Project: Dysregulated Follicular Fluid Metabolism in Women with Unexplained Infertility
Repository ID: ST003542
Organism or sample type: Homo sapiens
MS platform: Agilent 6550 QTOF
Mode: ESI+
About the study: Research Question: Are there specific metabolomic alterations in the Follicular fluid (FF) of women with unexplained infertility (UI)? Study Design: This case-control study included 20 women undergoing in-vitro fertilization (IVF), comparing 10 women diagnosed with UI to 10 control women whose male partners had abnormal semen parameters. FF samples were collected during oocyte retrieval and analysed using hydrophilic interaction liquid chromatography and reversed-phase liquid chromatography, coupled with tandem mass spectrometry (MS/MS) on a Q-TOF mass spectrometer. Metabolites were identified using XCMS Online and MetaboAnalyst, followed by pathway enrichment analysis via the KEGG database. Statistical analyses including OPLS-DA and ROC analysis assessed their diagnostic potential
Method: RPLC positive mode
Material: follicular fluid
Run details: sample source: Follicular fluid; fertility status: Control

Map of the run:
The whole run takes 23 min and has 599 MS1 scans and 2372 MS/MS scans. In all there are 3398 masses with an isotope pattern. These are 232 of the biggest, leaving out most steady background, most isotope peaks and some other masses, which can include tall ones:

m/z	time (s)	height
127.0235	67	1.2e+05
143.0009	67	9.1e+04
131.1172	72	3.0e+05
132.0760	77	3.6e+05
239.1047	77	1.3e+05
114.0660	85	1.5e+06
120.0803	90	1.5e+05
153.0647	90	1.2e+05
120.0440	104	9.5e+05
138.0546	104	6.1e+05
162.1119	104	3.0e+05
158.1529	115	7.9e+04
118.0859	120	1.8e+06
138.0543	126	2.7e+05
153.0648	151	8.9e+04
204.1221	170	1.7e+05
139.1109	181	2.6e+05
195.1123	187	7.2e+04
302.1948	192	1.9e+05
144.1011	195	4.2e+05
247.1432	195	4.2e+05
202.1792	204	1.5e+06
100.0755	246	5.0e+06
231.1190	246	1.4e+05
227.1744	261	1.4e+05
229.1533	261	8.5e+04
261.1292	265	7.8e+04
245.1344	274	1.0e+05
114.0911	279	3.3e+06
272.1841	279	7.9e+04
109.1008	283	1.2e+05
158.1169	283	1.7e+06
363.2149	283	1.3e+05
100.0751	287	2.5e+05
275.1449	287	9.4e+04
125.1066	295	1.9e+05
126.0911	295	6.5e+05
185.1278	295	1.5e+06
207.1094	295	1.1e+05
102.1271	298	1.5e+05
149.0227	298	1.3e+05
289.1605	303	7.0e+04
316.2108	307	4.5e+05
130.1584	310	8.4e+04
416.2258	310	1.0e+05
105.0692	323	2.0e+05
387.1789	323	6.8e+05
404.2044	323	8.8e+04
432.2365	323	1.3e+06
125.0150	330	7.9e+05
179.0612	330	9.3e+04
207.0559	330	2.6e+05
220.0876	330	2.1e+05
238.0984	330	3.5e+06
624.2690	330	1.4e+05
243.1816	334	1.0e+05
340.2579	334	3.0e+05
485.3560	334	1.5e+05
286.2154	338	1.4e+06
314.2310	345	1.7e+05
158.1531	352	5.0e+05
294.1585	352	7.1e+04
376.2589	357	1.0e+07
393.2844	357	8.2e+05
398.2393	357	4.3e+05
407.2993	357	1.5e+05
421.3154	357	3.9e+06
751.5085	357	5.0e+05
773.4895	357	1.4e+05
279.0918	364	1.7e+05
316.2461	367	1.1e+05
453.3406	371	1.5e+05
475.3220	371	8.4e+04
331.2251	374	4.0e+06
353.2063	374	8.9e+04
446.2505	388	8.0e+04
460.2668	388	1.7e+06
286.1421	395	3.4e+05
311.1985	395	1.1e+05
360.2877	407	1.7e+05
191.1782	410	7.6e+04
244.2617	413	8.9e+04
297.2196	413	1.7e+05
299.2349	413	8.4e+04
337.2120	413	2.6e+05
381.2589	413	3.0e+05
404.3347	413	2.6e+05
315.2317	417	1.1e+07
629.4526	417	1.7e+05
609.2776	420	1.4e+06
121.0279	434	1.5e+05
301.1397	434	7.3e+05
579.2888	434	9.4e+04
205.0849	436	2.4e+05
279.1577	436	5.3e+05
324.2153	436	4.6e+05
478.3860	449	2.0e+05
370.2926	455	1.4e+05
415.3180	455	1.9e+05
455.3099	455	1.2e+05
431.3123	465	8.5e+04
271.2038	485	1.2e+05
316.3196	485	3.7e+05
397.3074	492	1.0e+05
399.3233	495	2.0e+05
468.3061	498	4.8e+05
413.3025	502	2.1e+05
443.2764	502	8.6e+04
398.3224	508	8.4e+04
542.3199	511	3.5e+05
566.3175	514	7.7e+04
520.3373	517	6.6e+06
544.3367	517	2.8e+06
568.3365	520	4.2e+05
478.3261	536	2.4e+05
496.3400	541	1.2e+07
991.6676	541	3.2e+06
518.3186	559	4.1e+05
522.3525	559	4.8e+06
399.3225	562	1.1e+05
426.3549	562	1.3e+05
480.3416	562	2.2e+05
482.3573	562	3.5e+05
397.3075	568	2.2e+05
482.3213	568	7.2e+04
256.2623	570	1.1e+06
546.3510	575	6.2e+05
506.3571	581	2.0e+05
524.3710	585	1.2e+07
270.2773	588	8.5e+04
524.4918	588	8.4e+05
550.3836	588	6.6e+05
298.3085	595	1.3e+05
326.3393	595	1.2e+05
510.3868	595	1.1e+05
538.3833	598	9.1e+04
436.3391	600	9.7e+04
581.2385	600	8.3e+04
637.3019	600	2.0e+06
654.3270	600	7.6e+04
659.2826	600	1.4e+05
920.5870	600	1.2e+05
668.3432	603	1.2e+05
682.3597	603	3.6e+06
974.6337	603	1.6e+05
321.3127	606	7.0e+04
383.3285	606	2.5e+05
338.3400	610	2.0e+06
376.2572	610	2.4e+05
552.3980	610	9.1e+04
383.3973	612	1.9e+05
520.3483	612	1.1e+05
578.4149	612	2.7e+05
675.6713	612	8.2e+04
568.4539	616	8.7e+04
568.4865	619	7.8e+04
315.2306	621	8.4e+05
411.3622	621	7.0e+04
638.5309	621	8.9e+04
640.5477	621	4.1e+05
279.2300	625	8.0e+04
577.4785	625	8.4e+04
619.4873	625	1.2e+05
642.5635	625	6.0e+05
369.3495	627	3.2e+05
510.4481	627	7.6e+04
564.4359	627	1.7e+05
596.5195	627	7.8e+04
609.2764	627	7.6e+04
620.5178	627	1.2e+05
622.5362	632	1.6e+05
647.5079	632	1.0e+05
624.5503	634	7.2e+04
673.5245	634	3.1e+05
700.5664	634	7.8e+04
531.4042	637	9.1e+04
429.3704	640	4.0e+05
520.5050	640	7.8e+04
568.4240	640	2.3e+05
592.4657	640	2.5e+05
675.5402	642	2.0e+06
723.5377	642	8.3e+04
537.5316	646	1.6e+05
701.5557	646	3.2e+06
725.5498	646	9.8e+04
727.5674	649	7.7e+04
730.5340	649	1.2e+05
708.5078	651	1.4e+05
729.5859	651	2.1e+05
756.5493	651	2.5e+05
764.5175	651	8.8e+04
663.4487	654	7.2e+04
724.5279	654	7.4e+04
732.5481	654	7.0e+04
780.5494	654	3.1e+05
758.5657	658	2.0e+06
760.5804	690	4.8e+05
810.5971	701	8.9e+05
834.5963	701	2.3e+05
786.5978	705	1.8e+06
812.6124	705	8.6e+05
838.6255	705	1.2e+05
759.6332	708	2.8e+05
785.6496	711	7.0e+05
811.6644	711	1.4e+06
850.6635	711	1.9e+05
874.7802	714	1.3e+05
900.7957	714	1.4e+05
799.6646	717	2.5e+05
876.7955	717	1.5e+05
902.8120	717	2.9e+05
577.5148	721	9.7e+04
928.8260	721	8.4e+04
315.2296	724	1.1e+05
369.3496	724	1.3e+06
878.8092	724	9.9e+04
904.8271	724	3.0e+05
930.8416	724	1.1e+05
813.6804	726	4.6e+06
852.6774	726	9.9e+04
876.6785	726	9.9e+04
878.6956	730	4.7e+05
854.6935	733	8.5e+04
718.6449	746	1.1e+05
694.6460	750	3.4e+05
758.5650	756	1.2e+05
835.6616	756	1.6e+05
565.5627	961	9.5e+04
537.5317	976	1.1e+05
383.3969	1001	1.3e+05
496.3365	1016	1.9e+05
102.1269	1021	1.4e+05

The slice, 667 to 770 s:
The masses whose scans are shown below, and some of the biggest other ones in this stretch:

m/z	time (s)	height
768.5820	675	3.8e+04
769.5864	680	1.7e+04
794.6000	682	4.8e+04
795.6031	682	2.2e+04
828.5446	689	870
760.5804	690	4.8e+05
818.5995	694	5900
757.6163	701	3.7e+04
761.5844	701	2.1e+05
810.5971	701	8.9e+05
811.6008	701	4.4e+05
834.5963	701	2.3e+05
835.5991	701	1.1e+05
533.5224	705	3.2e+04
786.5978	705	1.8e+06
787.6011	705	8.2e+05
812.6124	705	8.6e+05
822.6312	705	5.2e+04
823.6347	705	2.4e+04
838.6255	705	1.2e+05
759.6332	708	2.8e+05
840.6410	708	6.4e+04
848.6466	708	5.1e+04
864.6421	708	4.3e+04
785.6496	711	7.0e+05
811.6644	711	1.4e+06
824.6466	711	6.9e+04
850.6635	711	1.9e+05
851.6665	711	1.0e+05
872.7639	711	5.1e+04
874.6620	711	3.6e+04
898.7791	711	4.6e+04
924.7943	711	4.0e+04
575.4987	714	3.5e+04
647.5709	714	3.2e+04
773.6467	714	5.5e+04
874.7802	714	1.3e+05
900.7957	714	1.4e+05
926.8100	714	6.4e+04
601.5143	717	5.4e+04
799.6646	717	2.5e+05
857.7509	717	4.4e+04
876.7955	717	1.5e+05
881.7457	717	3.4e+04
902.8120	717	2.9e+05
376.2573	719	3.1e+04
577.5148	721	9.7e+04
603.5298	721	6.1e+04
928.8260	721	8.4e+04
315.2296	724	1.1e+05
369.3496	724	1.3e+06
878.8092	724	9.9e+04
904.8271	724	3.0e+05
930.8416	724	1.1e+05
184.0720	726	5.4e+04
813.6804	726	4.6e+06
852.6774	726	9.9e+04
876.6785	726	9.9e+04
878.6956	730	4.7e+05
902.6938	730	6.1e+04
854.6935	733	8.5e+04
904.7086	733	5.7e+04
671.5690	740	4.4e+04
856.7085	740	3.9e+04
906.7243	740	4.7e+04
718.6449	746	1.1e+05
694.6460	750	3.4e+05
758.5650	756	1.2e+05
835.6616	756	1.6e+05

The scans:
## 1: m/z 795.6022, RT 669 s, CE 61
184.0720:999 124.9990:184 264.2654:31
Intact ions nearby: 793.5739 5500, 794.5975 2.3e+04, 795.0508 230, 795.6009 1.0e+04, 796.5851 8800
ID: Probably PC O-38:5, C46H84NO7P, as [M+H]+. What was isolated is the M+1 isotope of that ion.

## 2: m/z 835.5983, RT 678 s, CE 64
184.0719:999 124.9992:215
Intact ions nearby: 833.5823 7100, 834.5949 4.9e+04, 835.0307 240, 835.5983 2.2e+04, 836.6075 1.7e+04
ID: Probably PC 40:6, C48H84NO8P, as [M+H]+. What was isolated is the M+1 isotope of that ion.

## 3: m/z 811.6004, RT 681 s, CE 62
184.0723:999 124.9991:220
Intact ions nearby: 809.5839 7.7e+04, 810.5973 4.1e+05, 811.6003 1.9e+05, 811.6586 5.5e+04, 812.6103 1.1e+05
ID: Probably PC 38:4, C46H84NO8P, as [M+H]+. What was isolated is the M+1 isotope of that ion.

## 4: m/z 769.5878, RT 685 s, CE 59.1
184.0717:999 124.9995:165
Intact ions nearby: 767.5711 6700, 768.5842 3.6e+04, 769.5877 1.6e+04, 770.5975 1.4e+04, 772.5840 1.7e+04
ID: Probably PC O-36:4, C44H82NO7P, as [M+H]+. What was isolated is the M+1 isotope of that ion.

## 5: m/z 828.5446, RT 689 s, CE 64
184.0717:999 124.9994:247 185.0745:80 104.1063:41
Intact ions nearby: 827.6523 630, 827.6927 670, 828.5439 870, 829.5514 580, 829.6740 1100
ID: Ion formula probably C46H80NNaO8P+. Likely class: Glycerophospholipids. This ion alone may not settle the call. The spectrum may be mixed.
Peaks:
  104.1063 = C5H14NO+

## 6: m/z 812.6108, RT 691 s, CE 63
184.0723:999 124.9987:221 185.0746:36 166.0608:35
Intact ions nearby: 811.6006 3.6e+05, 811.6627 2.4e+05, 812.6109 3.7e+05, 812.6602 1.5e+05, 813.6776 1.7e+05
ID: Fragments are those of a phosphatidylcholine. Mass fits PC 38:3, C46H86NO8P, as [M+H]+.
Peaks:
  184.0723 = C5H15NO4P+
  124.9987 = C2H6O4P+

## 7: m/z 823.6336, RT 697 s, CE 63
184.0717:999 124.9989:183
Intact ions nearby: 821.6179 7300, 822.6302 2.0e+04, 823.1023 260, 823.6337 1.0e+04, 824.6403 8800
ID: Probably PC O-40:5, C48H88NO7P, as [M+H]+. What was isolated is the M+1 isotope of that ion.

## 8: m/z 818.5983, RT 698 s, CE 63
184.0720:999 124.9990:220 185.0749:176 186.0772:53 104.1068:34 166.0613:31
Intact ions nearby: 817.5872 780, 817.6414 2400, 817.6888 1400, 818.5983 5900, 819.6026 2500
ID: C48H85NO7P+; most likely C48H84NO7P as [M+H]+. No structure assigned. Likely class: Glycerophospholipids.
Peaks:
  184.0720 = C5H15NO4P+
  124.9990 = C2H6O4P+

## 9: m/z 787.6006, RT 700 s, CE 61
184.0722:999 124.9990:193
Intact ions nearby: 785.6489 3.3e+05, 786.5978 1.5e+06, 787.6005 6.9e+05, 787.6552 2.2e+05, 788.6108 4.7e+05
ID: The ion is C44H85NO8P+. Likely class: Glycerophospholipids. What was isolated is the M+1 isotope of that ion.

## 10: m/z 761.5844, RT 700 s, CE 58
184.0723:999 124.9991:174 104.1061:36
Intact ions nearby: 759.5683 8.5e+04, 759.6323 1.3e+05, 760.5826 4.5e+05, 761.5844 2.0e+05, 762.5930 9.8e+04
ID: Probably PC 34:1, C42H82NO8P, as [M+H]+. What was isolated is the M+1 isotope of that ion.

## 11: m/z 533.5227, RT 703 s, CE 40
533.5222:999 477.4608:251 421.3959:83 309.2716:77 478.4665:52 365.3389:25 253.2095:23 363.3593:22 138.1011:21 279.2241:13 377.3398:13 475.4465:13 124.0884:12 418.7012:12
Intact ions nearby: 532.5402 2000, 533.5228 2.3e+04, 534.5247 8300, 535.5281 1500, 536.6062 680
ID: Mass differences fit C4H8 to 477.4608. Small ions: 138.1011 C7H12N3+. Formula: undetermined. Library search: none.

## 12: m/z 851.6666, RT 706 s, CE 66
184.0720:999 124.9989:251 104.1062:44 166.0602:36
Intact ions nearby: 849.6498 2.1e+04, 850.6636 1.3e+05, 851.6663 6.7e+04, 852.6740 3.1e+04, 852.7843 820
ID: Probably PC O-42:5, C50H92NO7P, as [M+H]+. What was isolated is the M+1 isotope of that ion.

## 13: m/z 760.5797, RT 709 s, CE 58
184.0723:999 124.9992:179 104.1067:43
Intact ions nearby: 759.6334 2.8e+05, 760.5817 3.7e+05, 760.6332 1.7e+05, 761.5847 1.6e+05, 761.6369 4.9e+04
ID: C42H83NO8P+; most likely C42H82NO8P as [M+H]+. No structure assigned. Likely class: Glycerophospholipids.
Peaks:
  184.0723 = C5H15NO4P+
  124.9992 = C2H6O4P+
  104.1067 = C5H14NO+

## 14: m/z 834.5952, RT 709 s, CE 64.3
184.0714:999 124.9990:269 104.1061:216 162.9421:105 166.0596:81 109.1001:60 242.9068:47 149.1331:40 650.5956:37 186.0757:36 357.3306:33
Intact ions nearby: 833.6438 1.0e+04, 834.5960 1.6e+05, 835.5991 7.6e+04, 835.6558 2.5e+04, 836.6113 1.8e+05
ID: This mass peaks at the same time as that of scan 6, and together they fit one molecule, C46H86NO8P, as [M+H]+ there and [M+Na]+ here. Without that clue: Probably PC 40:6, C48H84NO8P, as [M+H]+.
Peaks:
  184.0714 = C5H15NO4P+
  162.9421 = C3O6P+
  124.9990 = C2H6O4P+
  109.1001 = C8H13+
  104.1061 = C5H14NO+

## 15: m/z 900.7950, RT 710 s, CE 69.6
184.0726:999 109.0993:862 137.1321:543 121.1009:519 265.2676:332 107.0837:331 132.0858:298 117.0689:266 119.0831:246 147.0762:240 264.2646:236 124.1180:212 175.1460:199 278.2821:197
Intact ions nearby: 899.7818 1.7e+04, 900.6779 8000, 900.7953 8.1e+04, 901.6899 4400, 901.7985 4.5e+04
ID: Small ions: 137.1321 C10H17+, 121.1009 C9H13+, 117.0689 C9H9+. Formula: undetermined. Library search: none.

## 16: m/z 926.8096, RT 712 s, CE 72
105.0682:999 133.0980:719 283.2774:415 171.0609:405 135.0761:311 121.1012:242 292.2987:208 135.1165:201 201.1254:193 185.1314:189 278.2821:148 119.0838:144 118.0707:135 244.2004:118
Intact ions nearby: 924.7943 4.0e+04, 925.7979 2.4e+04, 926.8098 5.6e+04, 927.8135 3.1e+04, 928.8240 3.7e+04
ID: The ion is C59H108NO6+. Likely class: Glycerolipids.
Peaks:
  292.2987 = C20H38N+
  278.2821 = C19H36N+
  201.1254 = C14H17O+
  185.1314 = C14H17+
  135.1165 = C10H15+
  121.1012 = C9H13+
  119.0838 = C9H11+
  105.0682 = C8H9+

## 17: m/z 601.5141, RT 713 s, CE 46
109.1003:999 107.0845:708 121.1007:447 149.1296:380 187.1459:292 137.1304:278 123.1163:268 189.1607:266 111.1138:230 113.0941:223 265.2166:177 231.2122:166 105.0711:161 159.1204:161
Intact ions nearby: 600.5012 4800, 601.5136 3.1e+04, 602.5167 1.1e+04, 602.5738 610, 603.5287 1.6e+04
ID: Ion formula probably C39H69O4+. This scan alone may not settle the call.
Peaks:
  187.1459 = C14H19+
  123.1163 = C9H15+
  121.1007 = C9H13+
  109.1003 = C8H13+
  107.0845 = C8H11+

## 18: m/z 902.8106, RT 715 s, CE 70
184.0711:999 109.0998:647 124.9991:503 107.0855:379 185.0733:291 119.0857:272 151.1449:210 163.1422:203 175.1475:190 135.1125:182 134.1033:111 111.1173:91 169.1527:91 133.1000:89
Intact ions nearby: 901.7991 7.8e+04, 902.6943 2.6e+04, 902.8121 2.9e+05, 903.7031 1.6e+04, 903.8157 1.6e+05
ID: Small ions: 163.1422 C7H19N2O2+, 133.1000 C10H13+, 109.0998 C8H13+, 107.0855 C8H11+. Formula: undetermined. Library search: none.

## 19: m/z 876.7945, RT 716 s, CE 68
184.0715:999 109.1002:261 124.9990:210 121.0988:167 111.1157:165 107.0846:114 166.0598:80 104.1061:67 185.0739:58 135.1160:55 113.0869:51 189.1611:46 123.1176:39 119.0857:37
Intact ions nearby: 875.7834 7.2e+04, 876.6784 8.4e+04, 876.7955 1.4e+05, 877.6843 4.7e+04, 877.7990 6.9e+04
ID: Small ions: 135.1160 C10H15+, 111.1157 C8H15+, 109.1002 C8H13+, 107.0846 C8H11+, 104.1061 C5H14NO+. Formula: undetermined. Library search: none.

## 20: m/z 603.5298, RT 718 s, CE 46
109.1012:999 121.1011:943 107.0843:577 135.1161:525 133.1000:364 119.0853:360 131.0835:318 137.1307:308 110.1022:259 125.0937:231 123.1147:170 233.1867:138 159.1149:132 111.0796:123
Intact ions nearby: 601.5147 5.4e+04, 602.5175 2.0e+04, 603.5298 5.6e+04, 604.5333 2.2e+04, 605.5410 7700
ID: Ion formula probably C39H71O4+.
Peaks:
  159.1149 = C12H15+
  137.1307 = C10H17+
  135.1161 = C10H15+
  133.1000 = C10H13+
  121.1011 = C9H13+
  119.0853 = C9H11+
  111.0796 = C7H11O+
  109.1012 = C8H13+
  107.0843 = C8H11+

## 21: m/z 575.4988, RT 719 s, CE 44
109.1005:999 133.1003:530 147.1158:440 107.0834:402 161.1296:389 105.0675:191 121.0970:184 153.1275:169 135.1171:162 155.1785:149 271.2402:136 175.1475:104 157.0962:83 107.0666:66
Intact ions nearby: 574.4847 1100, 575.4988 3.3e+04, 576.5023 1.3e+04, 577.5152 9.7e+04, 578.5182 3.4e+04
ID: Small ions: 157.0962 C7H13N2O2+, 155.1785 C11H23+, 147.1158 C11H15+, 133.1003 C10H13+, 109.1005 C8H13+. Formula: undetermined. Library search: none.

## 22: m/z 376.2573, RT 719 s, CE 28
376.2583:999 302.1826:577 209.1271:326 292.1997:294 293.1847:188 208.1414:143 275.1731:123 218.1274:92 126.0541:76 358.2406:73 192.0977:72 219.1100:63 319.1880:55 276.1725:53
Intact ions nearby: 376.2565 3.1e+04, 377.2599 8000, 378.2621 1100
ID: Tentatively CC(C)(C)C(=O)Nc1cc(NC(=O)C(C)(C)C)cc(NC(=O)C(C)(C)C)c1 (C21H33N3O3, [M+H]+). Likely class: Benzene and substituted derivatives.
Peaks:
  376.2583 = precursor
  302.1826 = C17H24N3O2+ loss of C4H10O
  293.1847 = C16H25N2O3+ loss of C5H9N
  292.1997 = C16H26N3O2+ loss of C5H8O
  276.1725 = C20H22N+
  275.1731 = C16H23N2O2+
  218.1274 = C12H16N3O+
  209.1271 = C11H17N2O2+
  126.0541 = C6H8NO2+
Ranked candidates for C21H33N3O3 [M+H]+:
  CC(C)(C)C(=O)Nc1cc(NC(=O)C(C)(C)C)cc(NC(=O)C(C)(C)C)c1 51%
  none of these 49%

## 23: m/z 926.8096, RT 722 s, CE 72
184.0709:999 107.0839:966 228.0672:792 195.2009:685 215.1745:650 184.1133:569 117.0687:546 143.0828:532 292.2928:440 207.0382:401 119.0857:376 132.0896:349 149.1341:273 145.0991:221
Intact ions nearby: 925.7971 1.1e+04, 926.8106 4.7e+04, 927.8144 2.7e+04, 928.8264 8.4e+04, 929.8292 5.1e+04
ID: Small ions: 117.0687 C9H9+, 107.0839 C8H11+. Formula: undetermined. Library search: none.

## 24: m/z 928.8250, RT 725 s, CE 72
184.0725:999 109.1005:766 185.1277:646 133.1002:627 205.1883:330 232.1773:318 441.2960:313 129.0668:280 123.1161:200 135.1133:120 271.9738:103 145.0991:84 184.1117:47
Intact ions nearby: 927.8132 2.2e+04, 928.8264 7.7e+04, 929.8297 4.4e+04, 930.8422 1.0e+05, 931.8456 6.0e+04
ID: Small ions: 133.1002 C10H13+, 123.1161 C9H15+, 109.1005 C8H13+. Formula: undetermined. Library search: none.

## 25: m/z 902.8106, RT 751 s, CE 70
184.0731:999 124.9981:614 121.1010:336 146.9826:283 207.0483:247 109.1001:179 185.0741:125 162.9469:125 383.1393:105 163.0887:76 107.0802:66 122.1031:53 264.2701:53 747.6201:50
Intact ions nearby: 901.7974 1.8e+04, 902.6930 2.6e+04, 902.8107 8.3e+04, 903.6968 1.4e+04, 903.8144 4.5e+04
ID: Small ions: 121.1010 C9H13+, 109.1001 C8H13+, 107.0802 C3H11N2O2+. Formula: undetermined. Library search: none.

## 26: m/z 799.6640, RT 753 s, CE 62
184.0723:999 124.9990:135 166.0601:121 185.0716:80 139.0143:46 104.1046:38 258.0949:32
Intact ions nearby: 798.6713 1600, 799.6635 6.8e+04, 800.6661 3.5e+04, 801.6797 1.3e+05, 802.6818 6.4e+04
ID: Fragments are those of a sphingomyelin. Mass fits SM 41:2;O2, C46H91N2O6P, as [M+H]+.
Peaks:
  184.0723 = C5H15NO4P+
  139.0143 = C3H8O4P+
  124.9990 = C2H6O4P+

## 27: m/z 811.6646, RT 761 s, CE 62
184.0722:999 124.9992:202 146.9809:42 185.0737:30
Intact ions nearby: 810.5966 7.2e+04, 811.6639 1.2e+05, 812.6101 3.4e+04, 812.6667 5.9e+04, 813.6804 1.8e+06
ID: C47H92N2O6P+; most likely C47H91N2O6P as [M+H]+. No structure assigned. Likely class: Sphingolipids.
Peaks:
  184.0722 = C5H15NO4P+
  124.9992 = C2H6O4P+

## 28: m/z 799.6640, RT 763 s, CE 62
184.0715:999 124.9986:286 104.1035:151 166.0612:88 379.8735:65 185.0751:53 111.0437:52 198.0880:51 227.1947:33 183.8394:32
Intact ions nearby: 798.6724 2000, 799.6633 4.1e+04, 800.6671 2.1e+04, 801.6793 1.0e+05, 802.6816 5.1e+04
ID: [M+H]+ of SM 41:2;O2, C46H91N2O6P (rule-based lipid annotation).
Peaks:
  198.0880 = C6H17NO4P+
  184.0715 = C5H15NO4P+
  166.0612 = C5H13NO3P+
  124.9986 = C2H6O4P+
  111.0437 = C6H7O2+

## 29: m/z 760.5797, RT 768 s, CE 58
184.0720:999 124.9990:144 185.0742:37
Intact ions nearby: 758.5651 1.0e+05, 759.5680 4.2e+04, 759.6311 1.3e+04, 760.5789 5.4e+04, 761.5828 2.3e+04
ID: PC 34:1, C42H82NO8P, [M+H]+; phosphatidylcholine by its class-specific fragments.
Peaks:
  184.0720 = C5H15NO4P+
  124.9990 = C2H6O4P+

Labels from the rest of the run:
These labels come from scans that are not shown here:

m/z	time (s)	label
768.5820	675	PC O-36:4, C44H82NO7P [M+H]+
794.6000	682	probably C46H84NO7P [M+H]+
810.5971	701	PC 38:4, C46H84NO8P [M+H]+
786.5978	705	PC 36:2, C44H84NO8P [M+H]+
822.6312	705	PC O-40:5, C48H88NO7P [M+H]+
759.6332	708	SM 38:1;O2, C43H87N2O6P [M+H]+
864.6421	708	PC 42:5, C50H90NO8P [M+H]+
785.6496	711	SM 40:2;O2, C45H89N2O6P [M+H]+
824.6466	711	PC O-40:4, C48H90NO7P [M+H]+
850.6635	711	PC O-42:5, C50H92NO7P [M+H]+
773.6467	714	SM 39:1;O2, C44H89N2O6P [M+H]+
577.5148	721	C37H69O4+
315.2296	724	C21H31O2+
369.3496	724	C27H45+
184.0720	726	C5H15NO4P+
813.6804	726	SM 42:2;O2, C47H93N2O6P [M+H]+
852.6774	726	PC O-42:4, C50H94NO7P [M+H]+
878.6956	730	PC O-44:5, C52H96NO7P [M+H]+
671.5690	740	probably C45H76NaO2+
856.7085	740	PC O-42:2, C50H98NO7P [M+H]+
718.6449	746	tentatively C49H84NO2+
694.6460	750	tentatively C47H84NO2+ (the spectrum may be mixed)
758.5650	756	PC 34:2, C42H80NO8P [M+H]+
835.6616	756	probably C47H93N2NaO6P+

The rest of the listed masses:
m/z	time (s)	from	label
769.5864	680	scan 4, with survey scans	probably an isotope peak of 768.5820
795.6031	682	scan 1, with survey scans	probably an isotope peak of 794.6000
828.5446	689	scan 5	tentatively C46H80NNaO8P+ (the spectrum may be mixed)
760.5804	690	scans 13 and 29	PC 34:1, C42H82NO8P [M+H]+
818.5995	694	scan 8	probably C48H84NO7P [M+H]+
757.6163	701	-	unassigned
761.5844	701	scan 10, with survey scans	probably an isotope peak of 760.5804
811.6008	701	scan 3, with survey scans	probably an isotope peak of 810.5971
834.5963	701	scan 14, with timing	likely PC 40:6, C48H84NO8P [M+H]+, though it may just be [M+Na]+ of the molecule that gives 812.6124 (PC 38:3)
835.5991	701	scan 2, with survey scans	probably an isotope peak of 834.5963
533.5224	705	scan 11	unassigned
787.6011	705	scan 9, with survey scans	probably an isotope peak of 786.5978
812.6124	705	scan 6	PC 38:3, C46H86NO8P [M+H]+
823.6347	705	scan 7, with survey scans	probably an isotope peak of 822.6312
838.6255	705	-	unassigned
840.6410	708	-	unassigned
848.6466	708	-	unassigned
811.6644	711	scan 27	probably C47H91N2O6P [M+H]+
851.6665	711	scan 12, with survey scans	probably an isotope peak of 850.6635
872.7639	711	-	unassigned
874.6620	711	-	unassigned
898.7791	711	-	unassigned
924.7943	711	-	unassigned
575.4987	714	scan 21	unassigned
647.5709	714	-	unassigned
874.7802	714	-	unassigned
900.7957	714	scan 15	unassigned
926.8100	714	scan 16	C59H108NO6+
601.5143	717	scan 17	tentatively C39H69O4+
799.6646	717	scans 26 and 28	SM 41:2;O2, C46H91N2O6P [M+H]+
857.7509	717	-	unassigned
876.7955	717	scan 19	unassigned
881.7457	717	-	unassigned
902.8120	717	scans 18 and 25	unassigned
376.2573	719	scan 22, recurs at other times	tentatively CC(C)(C)C(=O)Nc1cc(NC(=O)C(C)(C)C)cc(NC(=O)C(C)(C)C)c1, C21H33N3O3 [M+H]+, usually a lab contaminant (perhaps background, or a peak's tail)
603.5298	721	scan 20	tentatively C39H71O4+
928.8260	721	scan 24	unassigned
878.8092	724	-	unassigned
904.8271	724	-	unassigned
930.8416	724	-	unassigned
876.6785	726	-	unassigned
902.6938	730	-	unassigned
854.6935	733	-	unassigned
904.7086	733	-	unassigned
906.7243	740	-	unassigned